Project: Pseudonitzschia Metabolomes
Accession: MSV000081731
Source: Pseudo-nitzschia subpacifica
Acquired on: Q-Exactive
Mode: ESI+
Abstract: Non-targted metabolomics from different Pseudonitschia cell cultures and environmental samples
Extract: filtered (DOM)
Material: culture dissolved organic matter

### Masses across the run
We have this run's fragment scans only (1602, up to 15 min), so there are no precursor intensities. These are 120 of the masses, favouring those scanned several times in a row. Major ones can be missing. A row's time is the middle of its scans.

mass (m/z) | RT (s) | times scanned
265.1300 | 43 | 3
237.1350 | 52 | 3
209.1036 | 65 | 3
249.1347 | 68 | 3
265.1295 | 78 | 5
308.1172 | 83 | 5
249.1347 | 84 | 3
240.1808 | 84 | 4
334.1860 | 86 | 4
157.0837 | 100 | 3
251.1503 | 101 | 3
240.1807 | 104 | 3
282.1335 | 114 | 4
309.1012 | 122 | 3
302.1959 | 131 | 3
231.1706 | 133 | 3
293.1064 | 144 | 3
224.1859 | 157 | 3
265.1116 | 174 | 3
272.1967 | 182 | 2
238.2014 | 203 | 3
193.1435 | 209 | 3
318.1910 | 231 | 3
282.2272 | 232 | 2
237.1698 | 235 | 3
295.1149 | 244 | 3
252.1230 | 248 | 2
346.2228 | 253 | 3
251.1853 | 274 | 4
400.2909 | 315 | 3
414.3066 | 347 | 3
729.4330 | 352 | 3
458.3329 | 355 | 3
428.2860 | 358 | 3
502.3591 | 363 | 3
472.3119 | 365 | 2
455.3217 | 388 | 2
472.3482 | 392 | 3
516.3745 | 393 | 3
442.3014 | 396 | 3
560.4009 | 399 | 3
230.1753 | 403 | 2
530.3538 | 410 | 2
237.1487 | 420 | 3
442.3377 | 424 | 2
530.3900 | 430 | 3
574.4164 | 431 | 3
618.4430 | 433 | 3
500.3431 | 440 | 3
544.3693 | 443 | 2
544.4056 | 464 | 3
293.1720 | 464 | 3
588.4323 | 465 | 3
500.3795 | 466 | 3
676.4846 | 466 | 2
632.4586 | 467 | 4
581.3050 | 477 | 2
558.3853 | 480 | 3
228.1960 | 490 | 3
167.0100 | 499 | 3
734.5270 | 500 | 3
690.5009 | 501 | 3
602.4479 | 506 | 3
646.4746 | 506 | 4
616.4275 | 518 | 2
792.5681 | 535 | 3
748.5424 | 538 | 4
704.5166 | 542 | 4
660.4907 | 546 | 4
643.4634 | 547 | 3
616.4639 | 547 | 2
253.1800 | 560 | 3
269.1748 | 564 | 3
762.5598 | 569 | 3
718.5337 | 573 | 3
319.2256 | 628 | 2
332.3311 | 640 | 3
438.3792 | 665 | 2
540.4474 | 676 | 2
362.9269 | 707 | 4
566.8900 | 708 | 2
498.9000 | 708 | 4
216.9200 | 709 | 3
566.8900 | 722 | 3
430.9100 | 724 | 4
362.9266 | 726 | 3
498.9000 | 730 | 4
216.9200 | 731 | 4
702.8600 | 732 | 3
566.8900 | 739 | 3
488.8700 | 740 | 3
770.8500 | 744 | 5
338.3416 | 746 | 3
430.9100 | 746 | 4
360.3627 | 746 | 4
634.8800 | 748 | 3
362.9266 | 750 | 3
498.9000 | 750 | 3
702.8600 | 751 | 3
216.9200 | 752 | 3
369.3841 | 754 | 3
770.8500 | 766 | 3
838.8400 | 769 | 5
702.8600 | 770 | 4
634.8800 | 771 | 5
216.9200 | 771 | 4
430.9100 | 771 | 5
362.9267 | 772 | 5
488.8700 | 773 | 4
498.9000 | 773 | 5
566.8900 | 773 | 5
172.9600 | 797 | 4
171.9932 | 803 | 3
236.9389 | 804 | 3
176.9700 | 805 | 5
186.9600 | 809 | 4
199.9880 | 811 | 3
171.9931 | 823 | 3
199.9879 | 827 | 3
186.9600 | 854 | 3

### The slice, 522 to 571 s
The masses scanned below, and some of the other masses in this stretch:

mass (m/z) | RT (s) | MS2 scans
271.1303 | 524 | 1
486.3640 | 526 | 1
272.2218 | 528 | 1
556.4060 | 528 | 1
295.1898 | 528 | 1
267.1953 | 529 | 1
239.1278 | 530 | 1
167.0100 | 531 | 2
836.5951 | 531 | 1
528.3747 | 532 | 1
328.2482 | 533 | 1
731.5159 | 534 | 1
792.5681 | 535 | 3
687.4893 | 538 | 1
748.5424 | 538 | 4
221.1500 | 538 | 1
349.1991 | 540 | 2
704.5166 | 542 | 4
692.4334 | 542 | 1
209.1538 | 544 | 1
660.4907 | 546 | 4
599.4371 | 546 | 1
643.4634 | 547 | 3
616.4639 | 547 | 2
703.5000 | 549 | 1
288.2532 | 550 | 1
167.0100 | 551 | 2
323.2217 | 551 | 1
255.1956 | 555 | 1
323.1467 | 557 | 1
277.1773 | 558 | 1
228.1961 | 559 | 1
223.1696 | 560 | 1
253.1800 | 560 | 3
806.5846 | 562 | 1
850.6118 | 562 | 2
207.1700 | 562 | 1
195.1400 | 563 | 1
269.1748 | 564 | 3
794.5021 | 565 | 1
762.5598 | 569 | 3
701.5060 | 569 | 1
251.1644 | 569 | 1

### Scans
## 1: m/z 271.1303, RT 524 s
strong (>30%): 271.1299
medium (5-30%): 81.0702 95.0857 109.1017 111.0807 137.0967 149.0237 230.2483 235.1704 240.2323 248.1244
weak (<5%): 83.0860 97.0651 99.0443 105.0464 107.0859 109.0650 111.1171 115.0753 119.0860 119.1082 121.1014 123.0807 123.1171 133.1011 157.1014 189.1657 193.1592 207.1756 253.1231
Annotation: Fragments with one fitting formula: 157.1014 C12H13+, 137.0967 C9H13O+, 133.1011 C10H13+, 123.1171 C9H15+, 123.0807 C8H11O+, 121.1014 C9H13+, 119.0860 C9H11+, 115.0753 C6H11O2+, 111.1171 C8H15+, 111.0807 C7H11O+, 109.1017 C8H13+, 109.0650 C7H9O+, 107.0859 C8H11+, 99.0443 C5H7O2+, 97.0651 C6H9O+, 95.0857 C7H11+, 83.0860 C6H11+, 81.0702 C6H9+.

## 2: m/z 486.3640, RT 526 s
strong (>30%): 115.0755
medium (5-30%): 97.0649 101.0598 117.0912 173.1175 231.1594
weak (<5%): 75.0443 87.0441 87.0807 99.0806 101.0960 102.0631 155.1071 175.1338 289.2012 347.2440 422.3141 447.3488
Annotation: Ion C23H52NO9+, likely [M+NH4]+ of C23H48O9; structure open. Estimated probability 0.77.
Annotated peaks:
- 231.1594 C12H23O4+
- 173.1175 C9H17O3+
- 117.0912 C6H13O2+
- 115.0755 C6H11O2+
- 101.0598 C5H9O2+
- 97.0649 C6H9O+

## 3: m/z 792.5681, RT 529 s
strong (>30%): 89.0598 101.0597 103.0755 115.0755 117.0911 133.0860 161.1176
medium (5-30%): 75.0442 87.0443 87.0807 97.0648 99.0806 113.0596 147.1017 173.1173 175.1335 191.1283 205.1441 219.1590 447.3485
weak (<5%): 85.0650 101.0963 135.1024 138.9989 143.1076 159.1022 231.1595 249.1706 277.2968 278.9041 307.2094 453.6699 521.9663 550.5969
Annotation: Ion formula probably C38H82NO15+. Estimated probability 0.53.
Annotated peaks:
- 219.1590 C11H23O4+
- 205.1441 C10H21O4+
- 191.1283 C9H19O4+
- 175.1335 C9H19O3+
- 173.1173 C9H17O3+
- 161.1176 C8H17O3+
- 147.1017 C7H15O3+
- 133.0860 C6H13O3+
- 117.0911 C6H13O2+
- 115.0755 C6H11O2+
- 113.0596 C6H9O2+
- 103.0755 C5H11O2+
- 101.0963 C6H13O+
- 101.0597 C5H9O2+
- 99.0806 C6H11O+
- 97.0648 C6H9O+
- 89.0598 C4H9O2+
- 87.0807 C5H11O+
- 87.0443 C4H7O2+
- 75.0442 C3H7O2+

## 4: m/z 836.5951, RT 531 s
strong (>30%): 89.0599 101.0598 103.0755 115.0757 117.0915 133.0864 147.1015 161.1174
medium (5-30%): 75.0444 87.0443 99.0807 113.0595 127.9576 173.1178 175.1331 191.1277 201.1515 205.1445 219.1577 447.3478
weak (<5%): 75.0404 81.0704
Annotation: Ion formula probably C40H86NO16+. Estimated probability 0.68.
Annotated peaks:
- 447.3478 C28H47O4+
- 205.1445 C10H21O4+
- 191.1277 C9H19O4+
- 175.1331 C9H19O3+
- 173.1178 C9H17O3+
- 161.1174 C8H17O3+
- 147.1015 C7H15O3+
- 133.0864 C6H13O3+
- 117.0915 C6H13O2+
- 115.0757 C6H11O2+
- 113.0595 C6H9O2+
- 103.0755 C5H11O2+
- 101.0598 C5H9O2+
- 99.0807 C6H11O+
- 89.0599 C4H9O2+
- 87.0443 C4H7O2+
- 81.0704 C6H9+
- 75.0444 C3H7O2+

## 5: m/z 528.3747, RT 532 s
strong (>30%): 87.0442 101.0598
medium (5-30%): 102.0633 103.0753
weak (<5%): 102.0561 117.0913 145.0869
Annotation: Candidate ion formulas, none certain: C25H54NO10+, score 0.76. Top candidate: [M+NH4]+ of C25H50O10. Assuming C25H54NO10+: fragment formulas: 103.0753 C5H11O2+, 101.0598 C5H9O2+, 87.0442 C4H7O2+.

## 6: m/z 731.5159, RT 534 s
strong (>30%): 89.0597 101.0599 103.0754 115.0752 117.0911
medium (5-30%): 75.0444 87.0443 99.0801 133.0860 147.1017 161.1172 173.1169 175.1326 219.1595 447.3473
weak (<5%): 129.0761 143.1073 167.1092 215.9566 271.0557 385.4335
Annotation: Ion formula probably C36H75O14+. This ion alone may not settle the call. Estimated probability 0.76.
Annotated peaks:
- 219.1595 C11H23O4+
- 175.1326 C9H19O3+
- 173.1169 C9H17O3+
- 161.1172 C8H17O3+
- 147.1017 C7H15O3+
- 133.0860 C6H13O3+
- 117.0911 C6H13O2+
- 115.0752 C6H11O2+
- 103.0754 C5H11O2+
- 101.0599 C5H9O2+
- 99.0801 C6H11O+
- 89.0597 C4H9O2+
- 87.0443 C4H7O2+
- 75.0444 C3H7O2+

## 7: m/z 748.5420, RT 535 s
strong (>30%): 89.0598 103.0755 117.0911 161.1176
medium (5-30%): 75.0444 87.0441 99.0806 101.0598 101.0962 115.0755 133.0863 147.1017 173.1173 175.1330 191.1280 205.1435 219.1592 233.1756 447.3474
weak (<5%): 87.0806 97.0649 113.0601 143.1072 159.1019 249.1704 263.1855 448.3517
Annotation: Ion C36H78NO14+, likely [M+NH4]+ of C36H74O14; structure open. Estimated probability 0.78. Class: Organooxygen compounds.
Annotated peaks:
- 233.1756 C12H25O4+
- 219.1592 C11H23O4+
- 205.1435 C10H21O4+
- 191.1280 C9H19O4+
- 175.1330 C9H19O3+
- 173.1173 C9H17O3+
- 161.1176 C8H17O3+
- 147.1017 C7H15O3+
- 143.1072 C8H15O2+
- 133.0863 C6H13O3+
- 117.0911 C6H13O2+
- 115.0755 C6H11O2+
- 113.0601 C6H9O2+
- 103.0755 C5H11O2+
- 101.0962 C6H13O+
- 101.0598 C5H9O2+
- 99.0806 C6H11O+
- 97.0649 C6H9O+
- 89.0598 C4H9O2+
- 87.0806 C5H11O+
- 87.0441 C4H7O2+
- 75.0444 C3H7O2+

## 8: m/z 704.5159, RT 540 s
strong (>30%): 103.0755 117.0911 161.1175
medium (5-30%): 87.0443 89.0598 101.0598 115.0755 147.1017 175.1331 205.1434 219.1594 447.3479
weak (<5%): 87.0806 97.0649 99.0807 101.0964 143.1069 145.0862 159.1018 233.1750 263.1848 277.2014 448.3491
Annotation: Ion C34H74NO13+, likely [M+NH4]+ of C34H70O13; structure open. Estimated probability 0.73. Class: Organooxygen compounds.
Annotated peaks:
- 219.1594 C11H23O4+
- 205.1434 C10H21O4+
- 175.1331 C9H19O3+
- 161.1175 C8H17O3+
- 147.1017 C7H15O3+
- 117.0911 C6H13O2+
- 115.0755 C6H11O2+
- 103.0755 C5H11O2+
- 101.0964 C6H13O+
- 101.0598 C5H9O2+
- 99.0807 C6H11O+
- 89.0598 C4H9O2+
- 87.0806 C5H11O+
- 87.0443 C4H7O2+

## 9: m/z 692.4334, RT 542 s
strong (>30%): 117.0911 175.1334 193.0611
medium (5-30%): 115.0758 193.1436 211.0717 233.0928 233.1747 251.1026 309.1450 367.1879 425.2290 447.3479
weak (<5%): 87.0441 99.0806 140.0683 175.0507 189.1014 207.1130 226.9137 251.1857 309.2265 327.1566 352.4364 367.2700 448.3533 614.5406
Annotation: Ion formula probably C33H62N3O12+. Estimated probability 0.61.
Annotated peaks:
- 447.3479 C28H47O4+
- 367.1879 C18H27N2O6+
- 309.1450 C15H21N2O5+
- 251.1857 C12H27O5+
- 251.1026 C12H15N2O4+
- 233.1747 C12H25O4+
- 233.0928 C12H13N2O3+
- 211.0717 C9H11N2O4+
- 207.1130 C11H15N2O2+
- 193.1436 C9H21O4+
- 193.0611 C9H9N2O3+
- 175.1334 C9H19O3+
- 117.0911 C6H13O2+
- 115.0758 C6H11O2+

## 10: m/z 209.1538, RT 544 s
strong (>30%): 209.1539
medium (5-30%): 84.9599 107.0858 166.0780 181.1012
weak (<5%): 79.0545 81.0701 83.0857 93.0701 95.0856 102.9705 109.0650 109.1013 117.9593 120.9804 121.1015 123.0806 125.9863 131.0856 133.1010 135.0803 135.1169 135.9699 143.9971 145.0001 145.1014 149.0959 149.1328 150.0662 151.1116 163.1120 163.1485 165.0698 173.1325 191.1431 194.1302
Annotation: The ion is C13H21O2+. Estimated probability 1.00.
Annotated peaks:
- 209.1539 C13H21O2+ (precursor)
- 194.1302 C12H18O2+•
- 191.1431 C13H19O+ loss of H2O
- 173.1325 C13H17+ loss of 2 H2O
- 163.1485 C12H19+ loss of CH2O2
- 163.1120 C11H15O+ loss of C2H6O
- 151.1116 C10H15O+ loss of C3H6O
- 149.1328 C11H17+ loss of C2H4O2
- 149.0959 C10H13O+ loss of C3H8O
- 145.1014 C11H13+
- 135.1169 C10H15+ loss of C3H6O2
- 135.0803 C9H11O+ loss of C4H10O
- 133.1010 C10H13+ loss of C3H8O2
- 131.0856 C10H11+
- 123.0806 C8H11O+ loss of C5H10O
- 121.1015 C9H13+ loss of C4H8O2
- 109.1013 C8H13+
- 109.0650 C7H9O+
- 107.0858 C8H11+
- 95.0856 C7H11+
- 93.0701 C7H9+
- 83.0857 C6H11+
- 81.0701 C6H9+
- 79.0545 C6H7+

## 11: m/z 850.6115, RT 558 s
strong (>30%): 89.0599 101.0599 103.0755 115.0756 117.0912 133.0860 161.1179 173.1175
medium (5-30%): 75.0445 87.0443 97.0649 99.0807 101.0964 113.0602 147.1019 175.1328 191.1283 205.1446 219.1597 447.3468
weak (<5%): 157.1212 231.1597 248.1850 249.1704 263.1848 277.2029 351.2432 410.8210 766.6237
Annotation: Ion formula probably C41H88NO16+. Estimated probability 0.64.
Annotated peaks:
- 447.3468 C28H47O4+
- 219.1597 C11H23O4+
- 205.1446 C10H21O4+
- 191.1283 C9H19O4+
- 175.1328 C9H19O3+
- 173.1175 C9H17O3+
- 161.1179 C8H17O3+
- 147.1019 C7H15O3+
- 133.0860 C6H13O3+
- 117.0912 C6H13O2+
- 115.0756 C6H11O2+
- 113.0602 C6H9O2+
- 103.0755 C5H11O2+
- 101.0964 C6H13O+
- 101.0599 C5H9O2+
- 99.0807 C6H11O+
- 97.0649 C6H9O+
- 89.0599 C4H9O2+
- 87.0443 C4H7O2+
- 75.0445 C3H7O2+

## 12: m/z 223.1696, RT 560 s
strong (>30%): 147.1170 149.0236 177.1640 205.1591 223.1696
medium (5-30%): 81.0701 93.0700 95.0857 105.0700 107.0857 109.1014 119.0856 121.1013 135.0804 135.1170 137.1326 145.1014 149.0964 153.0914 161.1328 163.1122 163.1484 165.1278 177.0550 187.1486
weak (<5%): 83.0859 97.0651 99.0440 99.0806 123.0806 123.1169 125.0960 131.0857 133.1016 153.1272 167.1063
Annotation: The ion is C14H23O2+. Estimated probability 1.00.
Annotated peaks:
- 223.1696 C14H23O2+ (precursor)
- 205.1591 C14H21O+ loss of H2O
- 187.1486 C14H19+ loss of 2 H2O
- 177.1640 C13H21+ loss of CH2O2
- 165.1278 C11H17O+ loss of C3H6O
- 163.1484 C12H19+ loss of C2H4O2
- 163.1122 C11H15O+ loss of C3H8O
- 161.1328 C12H17+ loss of C2H6O2
- 153.0914 C9H13O2+ loss of C5H10
- 149.0964 C10H13O+ loss of C4H10O
- 147.1170 C11H15+ loss of C3H8O2
- 145.1014 C11H13+
- 137.1326 C10H17+ loss of C4H6O2
- 135.1170 C10H15+ loss of C4H8O2
- 135.0804 C9H11O+ loss of C5H12O
- 121.1013 C9H13+
- 119.0856 C9H11+
- 109.1014 C8H13+
- 107.0857 C8H11+
- 105.0700 C8H9+
- 99.0440 C5H7O2+
- 97.0651 C6H9O+
- 95.0857 C7H11+
- 93.0700 C7H9+
- 81.0701 C6H9+

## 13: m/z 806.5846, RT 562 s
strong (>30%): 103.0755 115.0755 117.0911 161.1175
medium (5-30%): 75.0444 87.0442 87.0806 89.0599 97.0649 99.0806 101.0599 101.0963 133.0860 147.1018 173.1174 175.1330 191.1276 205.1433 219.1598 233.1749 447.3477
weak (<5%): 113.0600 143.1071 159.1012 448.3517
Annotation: Ion formula probably C39H84NO15+. Estimated probability 0.65.
Annotated peaks:
- 233.1749 C12H25O4+
- 219.1598 C11H23O4+
- 205.1433 C10H21O4+
- 191.1276 C9H19O4+
- 175.1330 C9H19O3+
- 173.1174 C9H17O3+
- 161.1175 C8H17O3+
- 147.1018 C7H15O3+
- 143.1071 C8H15O2+
- 133.0860 C6H13O3+
- 117.0911 C6H13O2+
- 115.0755 C6H11O2+
- 113.0600 C6H9O2+
- 103.0755 C5H11O2+
- 101.0963 C6H13O+
- 101.0599 C5H9O2+
- 99.0806 C6H11O+
- 97.0649 C6H9O+
- 89.0599 C4H9O2+
- 87.0806 C5H11O+
- 87.0442 C4H7O2+
- 75.0444 C3H7O2+

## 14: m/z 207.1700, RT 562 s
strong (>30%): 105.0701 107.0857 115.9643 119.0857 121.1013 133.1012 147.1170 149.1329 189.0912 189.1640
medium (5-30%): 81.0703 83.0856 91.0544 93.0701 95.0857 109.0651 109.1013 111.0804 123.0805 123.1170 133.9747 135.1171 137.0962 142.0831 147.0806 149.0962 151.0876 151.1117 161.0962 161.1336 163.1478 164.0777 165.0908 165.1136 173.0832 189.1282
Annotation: No annotation.

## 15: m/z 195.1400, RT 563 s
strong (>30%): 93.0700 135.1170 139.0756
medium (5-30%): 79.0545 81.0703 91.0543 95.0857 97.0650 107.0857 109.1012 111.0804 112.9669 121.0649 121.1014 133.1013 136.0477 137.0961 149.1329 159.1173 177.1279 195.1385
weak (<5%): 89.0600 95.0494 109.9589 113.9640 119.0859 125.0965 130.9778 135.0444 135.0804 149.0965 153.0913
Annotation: Ion C12H19O2+, likely [M+H]+ of C12H18O2; structure open. Estimated probability 0.74.
Annotated peaks:
- 195.1385 C12H19O2+ (precursor)
- 177.1279 C12H17O+ loss of H2O
- 159.1173 C12H15+ loss of 2 H2O
- 149.1329 C11H17+ loss of CH2O2
- 139.0756 C8H11O2+ loss of C4H8
- 137.0961 C9H13O+ loss of C3H6O
- 135.1170 C10H15+ loss of C2H4O2
- 133.1013 C10H13+ loss of C2H6O2
- 125.0965 C8H13O+ loss of C4H6O
- 121.1014 C9H13+ loss of C3H6O2
- 121.0649 C8H9O+ loss of C4H10O
- 119.0859 C9H11+ loss of C3H8O2
- 111.0804 C7H11O+ loss of C5H8O
- 109.1012 C8H13+ loss of C4H6O2
- 107.0857 C8H11+ loss of C4H8O2
- 97.0650 C6H9O+ loss of C6H10O
- 95.0857 C7H11+
- 95.0494 C6H7O+
- 93.0700 C7H9+
- 91.0543 C7H7+
- 81.0703 C6H9+
- 79.0545 C6H7+

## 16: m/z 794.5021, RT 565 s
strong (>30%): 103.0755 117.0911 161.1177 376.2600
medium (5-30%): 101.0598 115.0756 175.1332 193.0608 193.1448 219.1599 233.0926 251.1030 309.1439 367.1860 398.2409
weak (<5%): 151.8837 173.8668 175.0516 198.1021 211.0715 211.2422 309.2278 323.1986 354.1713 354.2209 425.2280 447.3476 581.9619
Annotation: Fragments with one fitting formula: 161.1177 C8H17O3+, 117.0911 C6H13O2+, 115.0756 C6H11O2+, 103.0755 C5H11O2+, 101.0598 C5H9O2+.

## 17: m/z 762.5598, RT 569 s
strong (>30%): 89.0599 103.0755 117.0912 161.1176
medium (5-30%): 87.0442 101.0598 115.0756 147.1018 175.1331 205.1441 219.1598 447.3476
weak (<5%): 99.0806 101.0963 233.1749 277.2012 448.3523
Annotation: Fragments with one fitting formula: 161.1176 C8H17O3+, 147.1018 C7H15O3+, 117.0912 C6H13O2+, 115.0756 C6H11O2+, 103.0755 C5H11O2+, 101.0598 C5H9O2+, 89.0599 C4H9O2+, 87.0442 C4H7O2+.

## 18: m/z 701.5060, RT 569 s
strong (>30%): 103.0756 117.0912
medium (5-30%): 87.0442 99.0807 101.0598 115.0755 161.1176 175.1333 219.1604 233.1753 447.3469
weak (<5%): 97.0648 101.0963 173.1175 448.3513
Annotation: Ion C35H73O13+, likely [M+H]+ of C35H72O13; structure open. Estimated probability 0.87.
Annotated peaks:
- 233.1753 C12H25O4+
- 219.1604 C11H23O4+
- 175.1333 C9H19O3+
- 161.1176 C8H17O3+
- 117.0912 C6H13O2+
- 115.0755 C6H11O2+
- 103.0756 C5H11O2+
- 101.0963 C6H13O+
- 101.0598 C5H9O2+
- 99.0807 C6H11O+
- 87.0442 C4H7O2+
Chance of each structure for C35H72O13 [M+H]+:
- CC(O)COC(C)COC(C)COC(C)COC(C)COC(C)COC(C)COC(C)COC(C)COC(C)COC(C)COCCO (in silico): 0.13
- CC(CO)OCC(C)OCC(C)OCC(C)OCC(C)OCC(C)OCC(C)OCC(C)OCC(C)OCC(C)OCC(C)OCCO (in silico): 0.08
- other: 0.79

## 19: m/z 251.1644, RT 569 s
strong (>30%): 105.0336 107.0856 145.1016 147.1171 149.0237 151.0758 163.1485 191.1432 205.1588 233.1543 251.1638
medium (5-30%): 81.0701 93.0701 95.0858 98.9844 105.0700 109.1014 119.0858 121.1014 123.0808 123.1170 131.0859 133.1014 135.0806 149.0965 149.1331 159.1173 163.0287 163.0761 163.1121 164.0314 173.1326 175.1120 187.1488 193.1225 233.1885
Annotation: Ion C15H23O3+, likely [M+H]+ of C15H22O3; structure open. Estimated probability 0.86.
Annotated peaks:
- 251.1638 C15H23O3+ (precursor)
- 233.1543 C15H21O2+ loss of H2O
- 205.1588 C14H21O+ loss of CH2O2
- 193.1225 C12H17O2+ loss of C3H6O
- 191.1432 C13H19O+ loss of C2H4O2
- 187.1488 C14H19+ loss of CH2O2 + H2O
- 175.1120 C12H15O+ loss of C3H8O2
- 173.1326 C13H17+ loss of C2H6O3
- 163.1485 C12H19+ loss of C3H4O3
- 163.1121 C11H15O+ loss of C4H8O2
- 163.0761 C10H11O2+ loss of C5H12O
- 159.1173 C12H15+ loss of C3H8O3
- 151.0758 C9H11O2+
- 149.1331 C11H17+
- 149.0965 C10H13O+
- 147.1171 C11H15+
- 145.1016 C11H13+
- 135.0806 C9H11O+
- 133.1014 C10H13+
- 131.0859 C10H11+
- 123.1170 C9H15+
- 123.0808 C8H11O+
- 121.1014 C9H13+
- 119.0858 C9H11+
- 109.1014 C8H13+
- 107.0856 C8H11+
- 105.0700 C8H9+
- 105.0336 C7H5O+
- 95.0858 C7H11+
- 93.0701 C7H9+
- 81.0701 C6H9+

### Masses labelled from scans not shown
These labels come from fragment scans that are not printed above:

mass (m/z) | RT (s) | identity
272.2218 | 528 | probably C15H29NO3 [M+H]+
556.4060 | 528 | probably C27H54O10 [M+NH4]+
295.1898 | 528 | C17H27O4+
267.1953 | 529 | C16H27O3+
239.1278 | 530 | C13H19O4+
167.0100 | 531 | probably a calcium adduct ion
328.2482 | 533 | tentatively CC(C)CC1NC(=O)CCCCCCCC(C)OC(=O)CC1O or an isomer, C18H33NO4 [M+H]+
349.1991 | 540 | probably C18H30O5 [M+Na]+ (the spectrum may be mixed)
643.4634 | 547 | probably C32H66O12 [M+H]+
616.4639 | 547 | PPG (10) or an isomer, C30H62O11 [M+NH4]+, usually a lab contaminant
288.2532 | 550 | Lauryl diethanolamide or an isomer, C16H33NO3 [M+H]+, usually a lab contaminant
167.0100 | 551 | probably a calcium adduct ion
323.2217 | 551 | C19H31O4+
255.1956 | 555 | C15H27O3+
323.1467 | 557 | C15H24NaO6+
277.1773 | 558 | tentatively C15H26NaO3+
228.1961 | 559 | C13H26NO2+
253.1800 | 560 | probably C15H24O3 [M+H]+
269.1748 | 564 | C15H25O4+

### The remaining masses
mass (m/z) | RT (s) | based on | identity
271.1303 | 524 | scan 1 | unassigned
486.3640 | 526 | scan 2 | probably C23H48O9 [M+NH4]+
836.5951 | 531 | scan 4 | tentatively C40H86NO16+
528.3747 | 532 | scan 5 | unassigned
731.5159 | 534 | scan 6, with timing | probably [M+H]+ of the molecule that gives 748.5424 (C36H74O14)
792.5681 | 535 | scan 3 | tentatively C38H82NO15+
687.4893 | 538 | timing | probably [M+H]+ of the molecule that gives 704.5166 (C34H70O13)
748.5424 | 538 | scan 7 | probably C36H74O14 [M+NH4]+
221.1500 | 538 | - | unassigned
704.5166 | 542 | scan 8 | probably C34H70O13 [M+NH4]+
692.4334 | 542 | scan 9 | tentatively C33H62N3O12+
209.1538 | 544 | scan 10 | C13H21O2+
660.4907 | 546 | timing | probably [M+NH4]+ of the molecule that gives 643.4634 (C32H66O12)
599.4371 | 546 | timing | probably [M+H]+ of the molecule that gives 616.4639 (PPG (10) or an isomer), usually a lab contaminant
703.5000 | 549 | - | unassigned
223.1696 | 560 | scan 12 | C14H23O2+
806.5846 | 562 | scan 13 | tentatively C39H84NO15+
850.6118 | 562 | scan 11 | tentatively C41H88NO16+
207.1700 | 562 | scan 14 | unassigned
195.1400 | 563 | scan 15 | probably C12H18O2 [M+H]+
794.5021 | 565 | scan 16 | unassigned
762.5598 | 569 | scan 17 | unassigned
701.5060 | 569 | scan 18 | probably C35H72O13 [M+H]+
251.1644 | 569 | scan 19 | probably C15H22O3 [M+H]+

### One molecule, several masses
- At 538 s, 2 masses probably come from one molecule, C36H74O14: 748.5424 [M+NH4]+ and 731.5159 [M+H]+.
- At 542 s, 2 masses probably come from one molecule, C34H70O13: 704.5166 [M+NH4]+ and 687.4893 [M+H]+.
- At 547 s, 2 masses probably come from one molecule, C32H66O12: 643.4634 [M+H]+ and 660.4907 [M+NH4]+.
- At 547 s, 2 masses probably come from one molecule, PPG (10) or an isomer (C30H62O11), usually a lab contaminant: 616.4639 [M+NH4]+ and 599.4371 [M+H]+.